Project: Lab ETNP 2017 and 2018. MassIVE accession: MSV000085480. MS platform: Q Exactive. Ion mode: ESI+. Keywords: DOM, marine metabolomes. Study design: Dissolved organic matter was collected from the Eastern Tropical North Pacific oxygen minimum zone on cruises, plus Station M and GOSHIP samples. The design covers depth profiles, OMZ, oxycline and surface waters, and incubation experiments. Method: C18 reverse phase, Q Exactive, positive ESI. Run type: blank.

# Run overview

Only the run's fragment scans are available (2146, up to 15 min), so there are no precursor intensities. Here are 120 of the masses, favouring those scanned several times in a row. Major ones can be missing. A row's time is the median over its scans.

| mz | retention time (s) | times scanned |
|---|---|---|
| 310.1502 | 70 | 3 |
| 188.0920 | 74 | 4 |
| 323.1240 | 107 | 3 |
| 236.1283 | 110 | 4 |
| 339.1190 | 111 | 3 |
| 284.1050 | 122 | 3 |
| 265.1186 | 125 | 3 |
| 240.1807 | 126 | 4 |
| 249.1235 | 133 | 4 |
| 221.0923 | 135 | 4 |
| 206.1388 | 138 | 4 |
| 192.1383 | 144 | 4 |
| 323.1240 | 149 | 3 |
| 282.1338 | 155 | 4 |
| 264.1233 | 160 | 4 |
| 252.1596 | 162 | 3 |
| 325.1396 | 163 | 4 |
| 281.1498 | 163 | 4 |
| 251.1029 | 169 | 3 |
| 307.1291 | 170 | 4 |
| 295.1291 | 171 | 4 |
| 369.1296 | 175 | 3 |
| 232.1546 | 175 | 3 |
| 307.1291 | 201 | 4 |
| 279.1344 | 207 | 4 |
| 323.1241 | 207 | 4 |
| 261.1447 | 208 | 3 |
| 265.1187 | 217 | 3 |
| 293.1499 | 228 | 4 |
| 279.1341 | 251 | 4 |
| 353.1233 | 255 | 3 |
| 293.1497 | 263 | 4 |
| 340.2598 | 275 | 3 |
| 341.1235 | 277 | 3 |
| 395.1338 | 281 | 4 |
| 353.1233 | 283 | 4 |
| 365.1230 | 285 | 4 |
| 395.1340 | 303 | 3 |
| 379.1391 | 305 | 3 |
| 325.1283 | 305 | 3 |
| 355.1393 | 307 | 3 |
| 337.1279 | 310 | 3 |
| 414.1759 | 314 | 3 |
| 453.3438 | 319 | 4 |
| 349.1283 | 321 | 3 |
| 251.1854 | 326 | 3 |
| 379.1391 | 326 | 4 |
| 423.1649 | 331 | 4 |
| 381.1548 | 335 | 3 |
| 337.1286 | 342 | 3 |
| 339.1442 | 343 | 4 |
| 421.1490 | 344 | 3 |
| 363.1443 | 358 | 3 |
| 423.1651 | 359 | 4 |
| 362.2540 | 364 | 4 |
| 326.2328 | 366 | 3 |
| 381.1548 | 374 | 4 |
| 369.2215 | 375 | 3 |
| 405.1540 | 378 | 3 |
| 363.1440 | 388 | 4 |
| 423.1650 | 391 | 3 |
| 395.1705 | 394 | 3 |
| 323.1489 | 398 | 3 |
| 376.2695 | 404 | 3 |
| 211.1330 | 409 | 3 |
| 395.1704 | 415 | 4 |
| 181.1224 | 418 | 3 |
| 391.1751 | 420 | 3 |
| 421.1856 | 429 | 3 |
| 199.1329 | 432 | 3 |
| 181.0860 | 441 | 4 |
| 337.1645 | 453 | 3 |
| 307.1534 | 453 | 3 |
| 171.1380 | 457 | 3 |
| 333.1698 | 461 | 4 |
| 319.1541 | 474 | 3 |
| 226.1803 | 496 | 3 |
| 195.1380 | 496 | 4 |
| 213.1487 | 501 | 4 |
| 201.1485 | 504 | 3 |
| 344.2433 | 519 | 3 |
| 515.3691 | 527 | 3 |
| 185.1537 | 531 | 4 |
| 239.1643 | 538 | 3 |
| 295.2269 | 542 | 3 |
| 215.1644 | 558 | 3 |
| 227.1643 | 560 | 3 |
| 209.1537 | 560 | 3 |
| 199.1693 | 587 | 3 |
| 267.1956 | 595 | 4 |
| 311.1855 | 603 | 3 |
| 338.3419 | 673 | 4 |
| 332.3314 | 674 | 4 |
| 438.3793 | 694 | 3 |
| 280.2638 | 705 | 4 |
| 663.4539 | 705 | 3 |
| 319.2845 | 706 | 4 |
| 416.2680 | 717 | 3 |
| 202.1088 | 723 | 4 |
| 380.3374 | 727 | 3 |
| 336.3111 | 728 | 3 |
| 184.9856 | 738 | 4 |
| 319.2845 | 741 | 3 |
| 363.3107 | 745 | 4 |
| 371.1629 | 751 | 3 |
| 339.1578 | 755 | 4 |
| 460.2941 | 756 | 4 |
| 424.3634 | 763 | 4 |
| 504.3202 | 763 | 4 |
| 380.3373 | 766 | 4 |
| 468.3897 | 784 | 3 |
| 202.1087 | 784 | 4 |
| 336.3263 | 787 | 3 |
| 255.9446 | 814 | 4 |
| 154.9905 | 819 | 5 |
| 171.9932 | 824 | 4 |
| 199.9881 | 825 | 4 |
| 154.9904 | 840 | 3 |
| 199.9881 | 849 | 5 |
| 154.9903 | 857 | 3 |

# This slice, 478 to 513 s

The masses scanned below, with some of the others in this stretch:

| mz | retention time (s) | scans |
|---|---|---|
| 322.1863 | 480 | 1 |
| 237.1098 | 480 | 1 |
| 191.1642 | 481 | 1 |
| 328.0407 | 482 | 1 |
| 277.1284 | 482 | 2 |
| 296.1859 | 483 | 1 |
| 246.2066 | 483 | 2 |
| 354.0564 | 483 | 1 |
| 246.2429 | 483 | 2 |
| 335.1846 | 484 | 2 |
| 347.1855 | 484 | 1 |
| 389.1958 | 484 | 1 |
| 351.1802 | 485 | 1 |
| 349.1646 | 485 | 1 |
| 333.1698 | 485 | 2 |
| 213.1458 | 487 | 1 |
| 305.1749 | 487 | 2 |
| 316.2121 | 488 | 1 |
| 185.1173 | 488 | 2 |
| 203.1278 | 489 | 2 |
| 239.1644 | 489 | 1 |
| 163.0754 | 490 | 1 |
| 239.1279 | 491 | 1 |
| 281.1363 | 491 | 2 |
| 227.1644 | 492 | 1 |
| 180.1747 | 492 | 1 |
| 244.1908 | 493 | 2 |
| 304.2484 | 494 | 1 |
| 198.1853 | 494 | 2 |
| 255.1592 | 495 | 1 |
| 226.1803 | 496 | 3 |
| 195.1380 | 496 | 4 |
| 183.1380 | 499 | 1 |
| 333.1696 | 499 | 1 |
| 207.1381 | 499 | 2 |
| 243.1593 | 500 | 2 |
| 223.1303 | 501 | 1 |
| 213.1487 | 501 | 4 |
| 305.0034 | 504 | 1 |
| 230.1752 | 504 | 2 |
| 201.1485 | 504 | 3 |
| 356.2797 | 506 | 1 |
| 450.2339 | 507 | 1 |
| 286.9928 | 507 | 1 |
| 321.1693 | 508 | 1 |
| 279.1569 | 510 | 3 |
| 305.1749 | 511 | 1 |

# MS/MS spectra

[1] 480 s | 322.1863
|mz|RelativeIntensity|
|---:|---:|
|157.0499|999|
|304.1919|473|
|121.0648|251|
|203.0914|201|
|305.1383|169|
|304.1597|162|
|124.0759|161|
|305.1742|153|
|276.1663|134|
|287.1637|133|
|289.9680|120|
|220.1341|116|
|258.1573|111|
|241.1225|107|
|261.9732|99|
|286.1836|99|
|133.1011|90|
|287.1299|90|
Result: Tentative composition C14H28NO7+. Another ion of the same compound would help confirm this.
Fragment ions:
  121.0648 C8H9O+
  124.0759 C7H10NO+
  133.1011 C10H13+
  157.0499 C7H9O4+
  203.0914 C9H15O5+
  220.1341 C13H18NO2+

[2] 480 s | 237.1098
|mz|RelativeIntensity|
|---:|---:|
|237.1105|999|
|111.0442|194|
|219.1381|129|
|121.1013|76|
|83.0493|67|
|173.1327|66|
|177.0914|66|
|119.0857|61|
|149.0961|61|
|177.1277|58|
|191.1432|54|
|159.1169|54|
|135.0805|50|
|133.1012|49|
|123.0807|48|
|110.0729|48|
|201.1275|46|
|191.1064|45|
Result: Tentatively the lipid FA 11:2;O2 (C11H18O4, [M+Na]+). Another ion of the same compound would help confirm this.
Fragment ions:
  83.0493 C5H7O+
  111.0442 C6H7O2+
  119.0857 C9H11+
  121.1013 C9H13+
  123.0807 C8H11O+
  133.1012 C10H13+
  135.0805 C9H11O+
  149.0961 C10H13O+
  177.0914 C11H13O2+
  237.1105 precursor

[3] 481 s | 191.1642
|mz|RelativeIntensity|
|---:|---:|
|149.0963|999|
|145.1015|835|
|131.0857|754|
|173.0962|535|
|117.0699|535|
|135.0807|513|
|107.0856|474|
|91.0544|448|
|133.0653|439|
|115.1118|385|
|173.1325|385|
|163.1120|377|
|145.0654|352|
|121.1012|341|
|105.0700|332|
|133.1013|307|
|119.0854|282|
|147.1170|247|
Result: Likely formula C10H22O3 ([M+H]+, ion C10H23O3+). Some main peaks are unassigned, so the spectrum may be mixed.

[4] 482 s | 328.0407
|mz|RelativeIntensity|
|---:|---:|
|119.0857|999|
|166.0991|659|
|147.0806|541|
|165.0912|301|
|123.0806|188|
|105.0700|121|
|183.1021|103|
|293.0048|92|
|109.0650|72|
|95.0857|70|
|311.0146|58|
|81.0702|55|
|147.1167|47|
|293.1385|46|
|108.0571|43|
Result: By mass alone: 123.0806 C8H11O+, 119.0857 C9H11+, 109.0650 C7H9O+, 105.0700 C8H9+, 95.0857 C7H11+, 81.0702 C6H9+. Formula candidates: C14H15ClNO4S+, score 0.39.

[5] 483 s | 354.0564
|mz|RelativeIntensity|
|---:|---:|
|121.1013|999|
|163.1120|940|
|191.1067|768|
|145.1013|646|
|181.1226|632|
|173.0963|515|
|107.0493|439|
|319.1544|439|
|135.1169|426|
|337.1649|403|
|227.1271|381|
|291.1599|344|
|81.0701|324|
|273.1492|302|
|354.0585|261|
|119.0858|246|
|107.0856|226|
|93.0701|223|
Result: By mass alone: 145.1013 C11H13+, 135.1169 C10H15+, 121.1013 C9H13+, 119.0858 C9H11+, 107.0856 C8H11+, 107.0493 C7H7O+, 93.0701 C7H9+, 81.0701 C6H9+. Formula candidates: C9H18NNaO10P+, score 0.47; C16H17ClNO4S+, score 0.10.

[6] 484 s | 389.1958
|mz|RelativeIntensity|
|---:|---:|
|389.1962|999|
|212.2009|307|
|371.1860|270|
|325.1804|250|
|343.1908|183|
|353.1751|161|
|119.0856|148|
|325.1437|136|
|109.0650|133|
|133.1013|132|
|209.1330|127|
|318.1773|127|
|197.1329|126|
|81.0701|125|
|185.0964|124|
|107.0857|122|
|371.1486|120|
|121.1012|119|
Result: Composition C22H29O6+; not identified further.
Fragment ions:
  81.0701 C6H9+
  107.0857 C8H11+
  109.0650 C7H9O+
  119.0856 C9H11+
  121.1012 C9H13+
  133.1013 C10H13+
  185.0964 C13H13O+
  197.1329 C15H17+
  209.1330 C16H17+
  325.1437 C20H21O4+
  325.1804 C21H25O3+
  343.1908 C21H27O4+
  353.1751 C22H25O4+
  371.1860 C22H27O5+
  389.1962 precursor
Possible structures for C22H28O6 [M+H]+ (probability):
  Quassin, COC1=CC(C)C2CC3OC(=O)CC4C(C)=C(OC)C(=O)C(C2(C)C1=O)C34C (0.44)
  COC1=CC(C)C2CC3OC(=O)C=C4C(C)C5OCOC5C(C43C)C2(C)C1=O (0.07)
  other (0.49)

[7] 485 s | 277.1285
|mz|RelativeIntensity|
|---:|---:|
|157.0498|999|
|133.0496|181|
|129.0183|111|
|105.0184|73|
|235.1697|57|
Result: [M+H]+ of C12H20O7; best candidate, uncertain: Triethyl citrate, CCOC(=O)CC(O)(CC(=O)OCC)C(=O)OCC.
Fragment ions:
  105.0184 C3H5O4+
  129.0183 C5H5O4+
  133.0496 C5H9O4+
  157.0498 C7H9O4+
Possible structures for C12H20O7 [M+H]+ (probability):
  Triethyl citrate, CCOC(=O)CC(O)(CC(=O)OCC)C(=O)OCC (0.62)
  other (0.38)

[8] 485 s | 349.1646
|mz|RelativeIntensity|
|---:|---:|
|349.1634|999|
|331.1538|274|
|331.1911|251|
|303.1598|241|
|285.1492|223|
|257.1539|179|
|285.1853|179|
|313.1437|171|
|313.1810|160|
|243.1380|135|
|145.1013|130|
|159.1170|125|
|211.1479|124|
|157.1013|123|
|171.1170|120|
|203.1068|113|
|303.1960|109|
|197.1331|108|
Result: Likely formula C19H24O6 ([M+H]+, ion C19H25O6+).
Fragment ions:
  145.1013 C11H13+
  157.1013 C12H13+
  159.1170 C12H15+
  171.1170 C13H15+
  197.1331 C15H17+
  203.1068 C13H15O2+
  211.1479 C16H19+
  243.1380 C16H19O2+
  257.1539 C17H21O2+
  285.1492 C18H21O3+
  303.1598 C18H23O4+
  313.1437 C19H21O4+
  331.1538 C19H23O5+
  349.1634 precursor

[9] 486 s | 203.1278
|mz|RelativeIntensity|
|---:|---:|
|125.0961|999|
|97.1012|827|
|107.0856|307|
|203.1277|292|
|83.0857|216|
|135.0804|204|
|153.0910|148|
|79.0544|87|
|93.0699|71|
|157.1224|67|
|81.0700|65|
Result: [M+H]+ of C10H18O4; a weak lead is COC(=O)CCCCCCCC(=O)O or something close to it.
Fragment ions:
  79.0544 C6H7+
  81.0700 C6H9+
  83.0857 C6H11+
  93.0699 C7H9+
  97.1012 C7H13+
  107.0856 C8H11+
  125.0961 C8H13O+
  135.0804 C9H11O+
  153.0910 C9H13O2+
  157.1224 C9H17O2+
  203.1277 precursor
Possible structures for C10H18O4 [M+H]+ (probability):
  COC(=O)CCCCCCCC(=O)O (0.39)
  Sebacic acid, O=C(O)CCCCCCCCC(=O)O (0.09)
  other (0.52)

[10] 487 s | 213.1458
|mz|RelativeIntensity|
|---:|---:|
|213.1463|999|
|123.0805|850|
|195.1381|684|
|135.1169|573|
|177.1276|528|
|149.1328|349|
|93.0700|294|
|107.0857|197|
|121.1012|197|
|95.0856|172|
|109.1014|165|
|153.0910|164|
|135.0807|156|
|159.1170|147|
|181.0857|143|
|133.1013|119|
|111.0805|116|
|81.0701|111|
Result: By mass alone: 153.0910 C9H13O2+.

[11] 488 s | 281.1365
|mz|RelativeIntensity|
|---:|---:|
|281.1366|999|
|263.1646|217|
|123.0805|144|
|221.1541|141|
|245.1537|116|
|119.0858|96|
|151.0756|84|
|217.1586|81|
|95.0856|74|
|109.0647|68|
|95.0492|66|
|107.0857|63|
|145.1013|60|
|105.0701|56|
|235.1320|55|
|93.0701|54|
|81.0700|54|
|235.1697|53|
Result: Tentative composition C13H22NaO5+. Another ion of the same compound would help confirm this.
Fragment ions:
  81.0700 C6H9+
  93.0701 C7H9+
  95.0492 C6H7O+
  95.0856 C7H11+
  105.0701 C8H9+
  107.0857 C8H11+
  109.0647 C7H9O+
  119.0858 C9H11+
  123.0805 C8H11O+
  145.1013 C11H13+
  151.0756 C9H11O2+
  281.1366 precursor

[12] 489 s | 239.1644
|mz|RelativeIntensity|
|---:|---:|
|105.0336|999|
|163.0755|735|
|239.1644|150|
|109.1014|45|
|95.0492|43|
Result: Likely formula C14H22O3 ([M+H]+, ion C14H23O3+).
Fragment ions:
  95.0492 C6H7O+
  105.0336 C7H5O+
  109.1014 C8H13+
  239.1644 precursor

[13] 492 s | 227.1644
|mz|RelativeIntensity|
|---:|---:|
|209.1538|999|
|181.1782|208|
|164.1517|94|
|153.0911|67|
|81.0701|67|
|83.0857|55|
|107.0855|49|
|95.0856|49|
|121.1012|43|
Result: Likely formula C13H22O3 ([M+H]+, ion C13H23O3+).
Fragment ions:
  81.0701 C6H9+
  83.0857 C6H11+
  95.0856 C7H11+
  107.0855 C8H11+
  121.1012 C9H13+
  153.0911 C9H13O2+
  209.1538 C13H21O2+

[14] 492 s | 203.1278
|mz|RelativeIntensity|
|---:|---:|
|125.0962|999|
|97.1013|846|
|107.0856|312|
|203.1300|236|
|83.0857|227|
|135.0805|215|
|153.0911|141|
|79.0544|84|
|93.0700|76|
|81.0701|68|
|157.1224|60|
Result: [M+H]+ of C10H18O4; a weak lead is COC(=O)CCCCCCCC(=O)O or something close to it.
Fragment ions:
  79.0544 C6H7+
  81.0701 C6H9+
  83.0857 C6H11+
  93.0700 C7H9+
  97.1013 C7H13+
  107.0856 C8H11+
  125.0962 C8H13O+
  135.0805 C9H11O+
  153.0911 C9H13O2+
  157.1224 C9H17O2+
  203.1300 precursor
Possible structures for C10H18O4 [M+H]+ (probability):
  COC(=O)CCCCCCCC(=O)O (0.39)
  Sebacic acid, O=C(O)CCCCCCCCC(=O)O (0.09)
  other (0.52)

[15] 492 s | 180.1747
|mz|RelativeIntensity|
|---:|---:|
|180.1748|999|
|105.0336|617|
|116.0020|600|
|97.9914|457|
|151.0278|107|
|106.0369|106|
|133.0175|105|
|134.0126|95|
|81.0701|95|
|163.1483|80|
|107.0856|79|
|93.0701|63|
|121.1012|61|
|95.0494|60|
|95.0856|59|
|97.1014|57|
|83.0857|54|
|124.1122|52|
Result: Tentative composition C12H22N+. A better scan would help confirm this. Some main peaks are unassigned, so the spectrum may be mixed.

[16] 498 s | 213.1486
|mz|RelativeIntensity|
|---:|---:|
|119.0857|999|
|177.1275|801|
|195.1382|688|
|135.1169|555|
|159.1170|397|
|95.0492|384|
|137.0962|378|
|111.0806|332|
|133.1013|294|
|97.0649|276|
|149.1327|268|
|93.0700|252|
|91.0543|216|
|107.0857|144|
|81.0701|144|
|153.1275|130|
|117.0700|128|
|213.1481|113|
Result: Likely formula C12H20O3 ([M+H]+, ion C12H21O3+).
Fragment ions:
  81.0701 C6H9+
  91.0543 C7H7+
  93.0700 C7H9+
  95.0492 C6H7O+
  97.0649 C6H9O+
  107.0857 C8H11+
  111.0806 C7H11O+
  117.0700 C9H9+
  119.0857 C9H11+
  133.1013 C10H13+
  135.1169 C10H15+
  137.0962 C9H13O+
  149.1327 C11H17+
  153.1275 C10H17O+
  159.1170 C12H15+
  177.1275 C12H17O+
  195.1382 C12H19O2+
  213.1481 precursor

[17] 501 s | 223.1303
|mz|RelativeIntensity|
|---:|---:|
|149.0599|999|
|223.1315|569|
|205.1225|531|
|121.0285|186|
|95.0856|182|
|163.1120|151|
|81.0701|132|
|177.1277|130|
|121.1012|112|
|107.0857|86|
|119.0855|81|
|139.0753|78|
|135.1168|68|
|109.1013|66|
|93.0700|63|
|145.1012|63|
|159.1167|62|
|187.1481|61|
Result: Tentative composition C11H20NaO3+. A better scan would help confirm this.

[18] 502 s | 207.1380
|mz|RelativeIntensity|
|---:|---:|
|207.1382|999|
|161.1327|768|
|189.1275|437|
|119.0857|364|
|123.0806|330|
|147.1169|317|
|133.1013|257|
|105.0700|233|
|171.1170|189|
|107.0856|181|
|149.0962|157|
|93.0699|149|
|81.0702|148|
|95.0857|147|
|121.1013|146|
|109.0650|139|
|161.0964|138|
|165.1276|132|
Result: Composition C13H19O2+; not identified further.
Fragment ions:
  81.0702 C6H9+
  93.0699 C7H9+
  95.0857 C7H11+
  105.0700 C8H9+
  107.0856 C8H11+
  109.0650 C7H9O+
  119.0857 C9H11+
  121.1013 C9H13+
  123.0806 C8H11O+
  133.1013 C10H13+
  147.1169 C11H15+
  149.0962 C10H13O+
  161.0964 C11H13O+
  161.1327 C12H17+
  165.1276 C11H17O+
  171.1170 C13H15+
  189.1275 C13H17O+
  207.1382 precursor

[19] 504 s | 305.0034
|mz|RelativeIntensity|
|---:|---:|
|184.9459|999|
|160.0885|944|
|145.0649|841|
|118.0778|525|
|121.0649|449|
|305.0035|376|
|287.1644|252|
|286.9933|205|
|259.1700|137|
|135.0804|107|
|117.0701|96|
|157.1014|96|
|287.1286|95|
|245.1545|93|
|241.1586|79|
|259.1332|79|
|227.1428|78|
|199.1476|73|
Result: Precursor loses H2O to 286.9933.

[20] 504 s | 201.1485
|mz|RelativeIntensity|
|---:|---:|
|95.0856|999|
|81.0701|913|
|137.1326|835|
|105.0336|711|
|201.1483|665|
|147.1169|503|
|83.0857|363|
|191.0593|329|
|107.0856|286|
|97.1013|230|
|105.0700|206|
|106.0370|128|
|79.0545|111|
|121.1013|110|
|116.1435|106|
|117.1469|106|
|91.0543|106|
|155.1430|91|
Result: Likely formula C11H20O3 ([M+H]+, ion C11H21O3+).
Fragment ions:
  79.0545 C6H7+
  81.0701 C6H9+
  83.0857 C6H11+
  91.0543 C7H7+
  95.0856 C7H11+
  97.1013 C7H13+
  105.0700 C8H9+
  107.0856 C8H11+
  121.1013 C9H13+
  137.1326 C10H17+
  147.1169 C11H15+
  155.1430 C10H19O+
  201.1483 precursor
Possible structures for C11H20O3 [M+H]+ (probability):
  9-acetyl pelargonic acid, CC(=O)CCCCCCCCC(=O)O (0.14)
  other (0.86)

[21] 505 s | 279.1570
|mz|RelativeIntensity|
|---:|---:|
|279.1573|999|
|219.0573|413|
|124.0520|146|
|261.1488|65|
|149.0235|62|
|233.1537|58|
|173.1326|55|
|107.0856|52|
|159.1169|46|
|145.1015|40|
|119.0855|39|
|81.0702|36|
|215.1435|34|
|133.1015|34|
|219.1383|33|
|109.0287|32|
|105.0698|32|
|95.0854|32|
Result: Composition C14H24NaO4+; not identified further. Another ion of the same compound would help confirm this.

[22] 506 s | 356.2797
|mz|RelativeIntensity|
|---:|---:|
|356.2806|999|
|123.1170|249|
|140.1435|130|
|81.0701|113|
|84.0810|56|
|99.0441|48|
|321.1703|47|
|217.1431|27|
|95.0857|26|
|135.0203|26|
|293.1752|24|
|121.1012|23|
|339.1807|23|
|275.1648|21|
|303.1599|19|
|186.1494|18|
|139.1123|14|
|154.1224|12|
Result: Likely formula C20H37NO4 ([M+H]+, ion C20H38NO4+). Class: Fatty Acyls.
Fragment ions:
  81.0701 C6H9+
  84.0810 C5H10N+
  95.0857 C7H11+
  99.0441 C5H7O2+
  121.1012 C9H13+
  123.1170 C9H15+
  139.1123 C9H15O+
  140.1435 C9H18N+
  154.1224 C9H16NO+
  186.1494 C10H20NO2+
  217.1431 C11H21O4+
  356.2806 precursor

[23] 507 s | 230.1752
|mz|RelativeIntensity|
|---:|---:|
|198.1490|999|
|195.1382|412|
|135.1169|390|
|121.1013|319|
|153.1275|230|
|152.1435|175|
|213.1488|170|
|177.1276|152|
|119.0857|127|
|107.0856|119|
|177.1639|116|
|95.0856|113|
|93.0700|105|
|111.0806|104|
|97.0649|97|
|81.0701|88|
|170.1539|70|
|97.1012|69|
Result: Comes out with scan 16, and together they fit one molecule, C12H20O3, as [M+H]+ there and [M+NH4]+ here. The ion is then C12H24NO3+.
Fragment ions:
  81.0701 C6H9+
  93.0700 C7H9+
  95.0856 C7H11+
  97.0649 C6H9O+
  97.1012 C7H13+
  107.0856 C8H11+
  111.0806 C7H11O+
  119.0857 C9H11+
  121.1013 C9H13+
  135.1169 C10H15+
  152.1435 C10H18N+
  153.1275 C10H17O+
  170.1539 C10H20NO+
  177.1276 C12H17O+
  195.1382 C12H19O2+
  198.1490 C11H20NO2+
  213.1488 C12H21O3+

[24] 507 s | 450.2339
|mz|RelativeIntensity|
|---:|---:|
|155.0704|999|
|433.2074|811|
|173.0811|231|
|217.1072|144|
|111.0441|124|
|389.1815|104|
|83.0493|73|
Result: [M+NH4]+ of C20H32O10; a weak lead is 1,4,7,14,17,20-hexaoxacyclohexacosane-8,13,21,26-tetrone, O=C1CCCCC(=O)OCCOCCOC(=O)CCCCC(=O)OCCOCCO1 or something close to it. Class: Carboxylic acids and derivatives.
Fragment ions:
  83.0493 C5H7O+
  111.0441 C6H7O2+
  155.0704 C8H11O3+
  173.0811 C8H13O4+
  217.1072 C10H17O5+
  389.1815 C18H29O9+
  433.2074 C20H33O10+
Possible structures for C20H32O10 [M+NH4]+ (probability):
  1,4,7,14,17,20-hexaoxacyclohexacosane-8,13,21,26-tetrone, O=C1CCCCC(=O)OCCOCCOC(=O)CCCCC(=O)OCCOCCO1 (0.42)
  other (0.58)

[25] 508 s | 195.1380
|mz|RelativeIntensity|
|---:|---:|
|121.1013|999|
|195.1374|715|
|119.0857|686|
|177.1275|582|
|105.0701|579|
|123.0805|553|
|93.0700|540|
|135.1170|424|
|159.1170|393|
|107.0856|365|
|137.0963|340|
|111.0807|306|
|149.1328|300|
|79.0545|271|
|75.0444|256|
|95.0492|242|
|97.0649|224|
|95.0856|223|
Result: Composition C12H19O2+; not identified further.
Fragment ions:
  75.0444 C3H7O2+
  79.0545 C6H7+
  93.0700 C7H9+
  95.0492 C6H7O+
  95.0856 C7H11+
  97.0649 C6H9O+
  105.0701 C8H9+
  107.0856 C8H11+
  111.0807 C7H11O+
  119.0857 C9H11+
  121.1013 C9H13+
  123.0805 C8H11O+
  135.1170 C10H15+
  137.0963 C9H13O+
  149.1328 C11H17+
  159.1170 C12H15+
  177.1275 C12H17O+
  195.1374 precursor

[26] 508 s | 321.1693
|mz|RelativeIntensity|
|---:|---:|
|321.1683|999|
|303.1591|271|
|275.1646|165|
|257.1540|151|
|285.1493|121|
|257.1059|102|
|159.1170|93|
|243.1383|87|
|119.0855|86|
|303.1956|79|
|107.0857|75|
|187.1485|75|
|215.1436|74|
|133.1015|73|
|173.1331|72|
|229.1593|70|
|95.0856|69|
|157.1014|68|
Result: Composition C18H25O5+; not identified further.
Fragment ions:
  95.0856 C7H11+
  107.0857 C8H11+
  119.0855 C9H11+
  133.1015 C10H13+
  157.1014 C12H13+
  159.1170 C12H15+
  173.1331 C13H17+
  187.1485 C14H19+
  215.1436 C15H19O+
  229.1593 C16H21O+
  243.1383 C16H19O2+
  257.1540 C17H21O2+
  275.1646 C17H23O3+
  285.1493 C18H21O3+
  303.1591 C18H23O4+
  321.1683 precursor

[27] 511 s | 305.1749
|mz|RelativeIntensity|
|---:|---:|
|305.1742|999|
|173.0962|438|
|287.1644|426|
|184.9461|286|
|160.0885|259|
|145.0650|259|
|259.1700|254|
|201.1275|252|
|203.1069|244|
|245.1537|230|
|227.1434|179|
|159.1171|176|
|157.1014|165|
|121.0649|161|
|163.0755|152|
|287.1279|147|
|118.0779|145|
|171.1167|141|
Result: Composition C18H25O4+; not identified further.
Fragment ions:
  118.0779 C9H10+•
  121.0649 C8H9O+
  145.0650 C10H9O+
  157.1014 C12H13+
  159.1171 C12H15+
  160.0885 C11H12O+•
  163.0755 C10H11O2+
  171.1167 C13H15+
  173.0962 C12H13O+
  201.1275 C14H17O+
  203.1069 C13H15O2+
  227.1434 C16H19O+
  245.1537 C16H21O2+
  259.1700 C17H23O2+
  287.1644 C18H23O3+
  305.1742 precursor

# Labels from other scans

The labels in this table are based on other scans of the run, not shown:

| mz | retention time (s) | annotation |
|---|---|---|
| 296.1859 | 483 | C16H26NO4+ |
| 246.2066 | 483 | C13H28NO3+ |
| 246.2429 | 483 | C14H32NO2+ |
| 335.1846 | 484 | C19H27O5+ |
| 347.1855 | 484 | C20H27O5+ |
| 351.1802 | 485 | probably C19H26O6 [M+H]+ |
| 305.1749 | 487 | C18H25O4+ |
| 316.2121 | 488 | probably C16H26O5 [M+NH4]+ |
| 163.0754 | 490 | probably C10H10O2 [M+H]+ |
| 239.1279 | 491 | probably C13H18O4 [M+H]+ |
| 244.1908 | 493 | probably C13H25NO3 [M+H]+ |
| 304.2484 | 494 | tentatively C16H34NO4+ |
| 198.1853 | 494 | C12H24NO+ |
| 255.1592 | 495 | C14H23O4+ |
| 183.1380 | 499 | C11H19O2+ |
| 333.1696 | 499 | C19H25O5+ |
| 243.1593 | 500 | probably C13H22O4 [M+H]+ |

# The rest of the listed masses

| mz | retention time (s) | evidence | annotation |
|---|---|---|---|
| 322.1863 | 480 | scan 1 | tentatively C14H28NO7+ |
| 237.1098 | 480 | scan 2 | tentatively FA 11:2;O2, C11H18O4 [M+Na]+ |
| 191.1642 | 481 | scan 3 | probably C10H22O3 [M+H]+ (the spectrum may be mixed) |
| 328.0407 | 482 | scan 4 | unknown |
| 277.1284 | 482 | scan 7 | tentatively Triethyl citrate, C12H20O7 [M+H]+, usually a lab contaminant |
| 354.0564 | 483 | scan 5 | unknown |
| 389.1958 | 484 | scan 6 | C22H29O6+ |
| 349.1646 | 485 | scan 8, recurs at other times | probably C19H24O6 [M+H]+ (perhaps background, or a peak's tail) |
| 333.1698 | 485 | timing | probably [M+H-H2O]+ of the molecule that gives 351.1802 (C19H26O6) |
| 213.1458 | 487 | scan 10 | unknown |
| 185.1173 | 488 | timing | probably [M+H-H2O]+ of the molecule that gives 203.1278 (tentatively COC(=O)CCCCCCCC(=O)O or an isomer) |
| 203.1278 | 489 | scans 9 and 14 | tentatively COC(=O)CCCCCCCC(=O)O or an isomer, C10H18O4 [M+H]+ |
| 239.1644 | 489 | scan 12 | probably C14H22O3 [M+H]+ |
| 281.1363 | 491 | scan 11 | tentatively C13H22NaO5+ |
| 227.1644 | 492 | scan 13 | probably C13H22O3 [M+H]+ |
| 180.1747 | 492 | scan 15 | tentatively C12H22N+ (the spectrum may be mixed) |
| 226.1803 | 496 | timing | probably [M+H-H2O]+ of the molecule that gives 244.1908 (C13H25NO3) |
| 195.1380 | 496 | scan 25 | C12H19O2+ |
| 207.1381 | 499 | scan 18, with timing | probably [M+H-2H2O]+ of the molecule that gives 243.1593 (C13H22O4) |
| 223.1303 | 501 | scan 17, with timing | probably [M+Na]+ of the molecule that gives 201.1485 (C11H20O3) |
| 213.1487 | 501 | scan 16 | probably C12H20O3 [M+H]+ |
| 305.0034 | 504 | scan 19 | unknown |
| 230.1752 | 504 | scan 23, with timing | probably [M+NH4]+ of the molecule that gives 213.1487 (C12H20O3) |
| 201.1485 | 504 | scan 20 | probably C11H20O3 [M+H]+ |
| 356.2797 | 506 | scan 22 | probably C20H37NO4 [M+H]+ |
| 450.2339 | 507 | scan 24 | tentatively 1,4,7,14,17,20-hexaoxacyclohexacosane-8,13,21,26-tetrone or an isomer, C20H32O10 [M+NH4]+, usually a lab contaminant |
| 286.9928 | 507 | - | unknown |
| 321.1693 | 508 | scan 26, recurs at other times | C18H25O5+ (perhaps background, or a peak's tail) |
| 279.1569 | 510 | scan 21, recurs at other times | probably C14H24NaO4+ (perhaps background, or a peak's tail) |
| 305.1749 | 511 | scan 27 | C18H25O4+ |

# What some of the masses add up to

- At 485 s, 2 masses probably come from one molecule, C19H26O6: 351.1802 [M+H]+ and 333.1698 [M+H-H2O]+.
- At 489 s, 2 masses probably come from one molecule, tentatively COC(=O)CCCCCCCC(=O)O or an isomer (C10H18O4): 203.1278 [M+H]+ and 185.1173 [M+H-H2O]+.
- At 493 s, 2 masses probably come from one molecule, C13H25NO3: 244.1908 [M+H]+ and 226.1803 [M+H-H2O]+.
- At 500 s, 2 masses probably come from one molecule, C13H22O4: 243.1593 [M+H]+ and 207.1381 [M+H-2H2O]+.
- At 501 s, 2 masses probably come from one molecule, C12H20O3: 213.1487 [M+H]+ and 230.1752 [M+NH4]+.
- At 504 s, 2 masses probably come from one molecule, C11H20O3: 201.1485 [M+H]+ and 223.1303 [M+Na]+.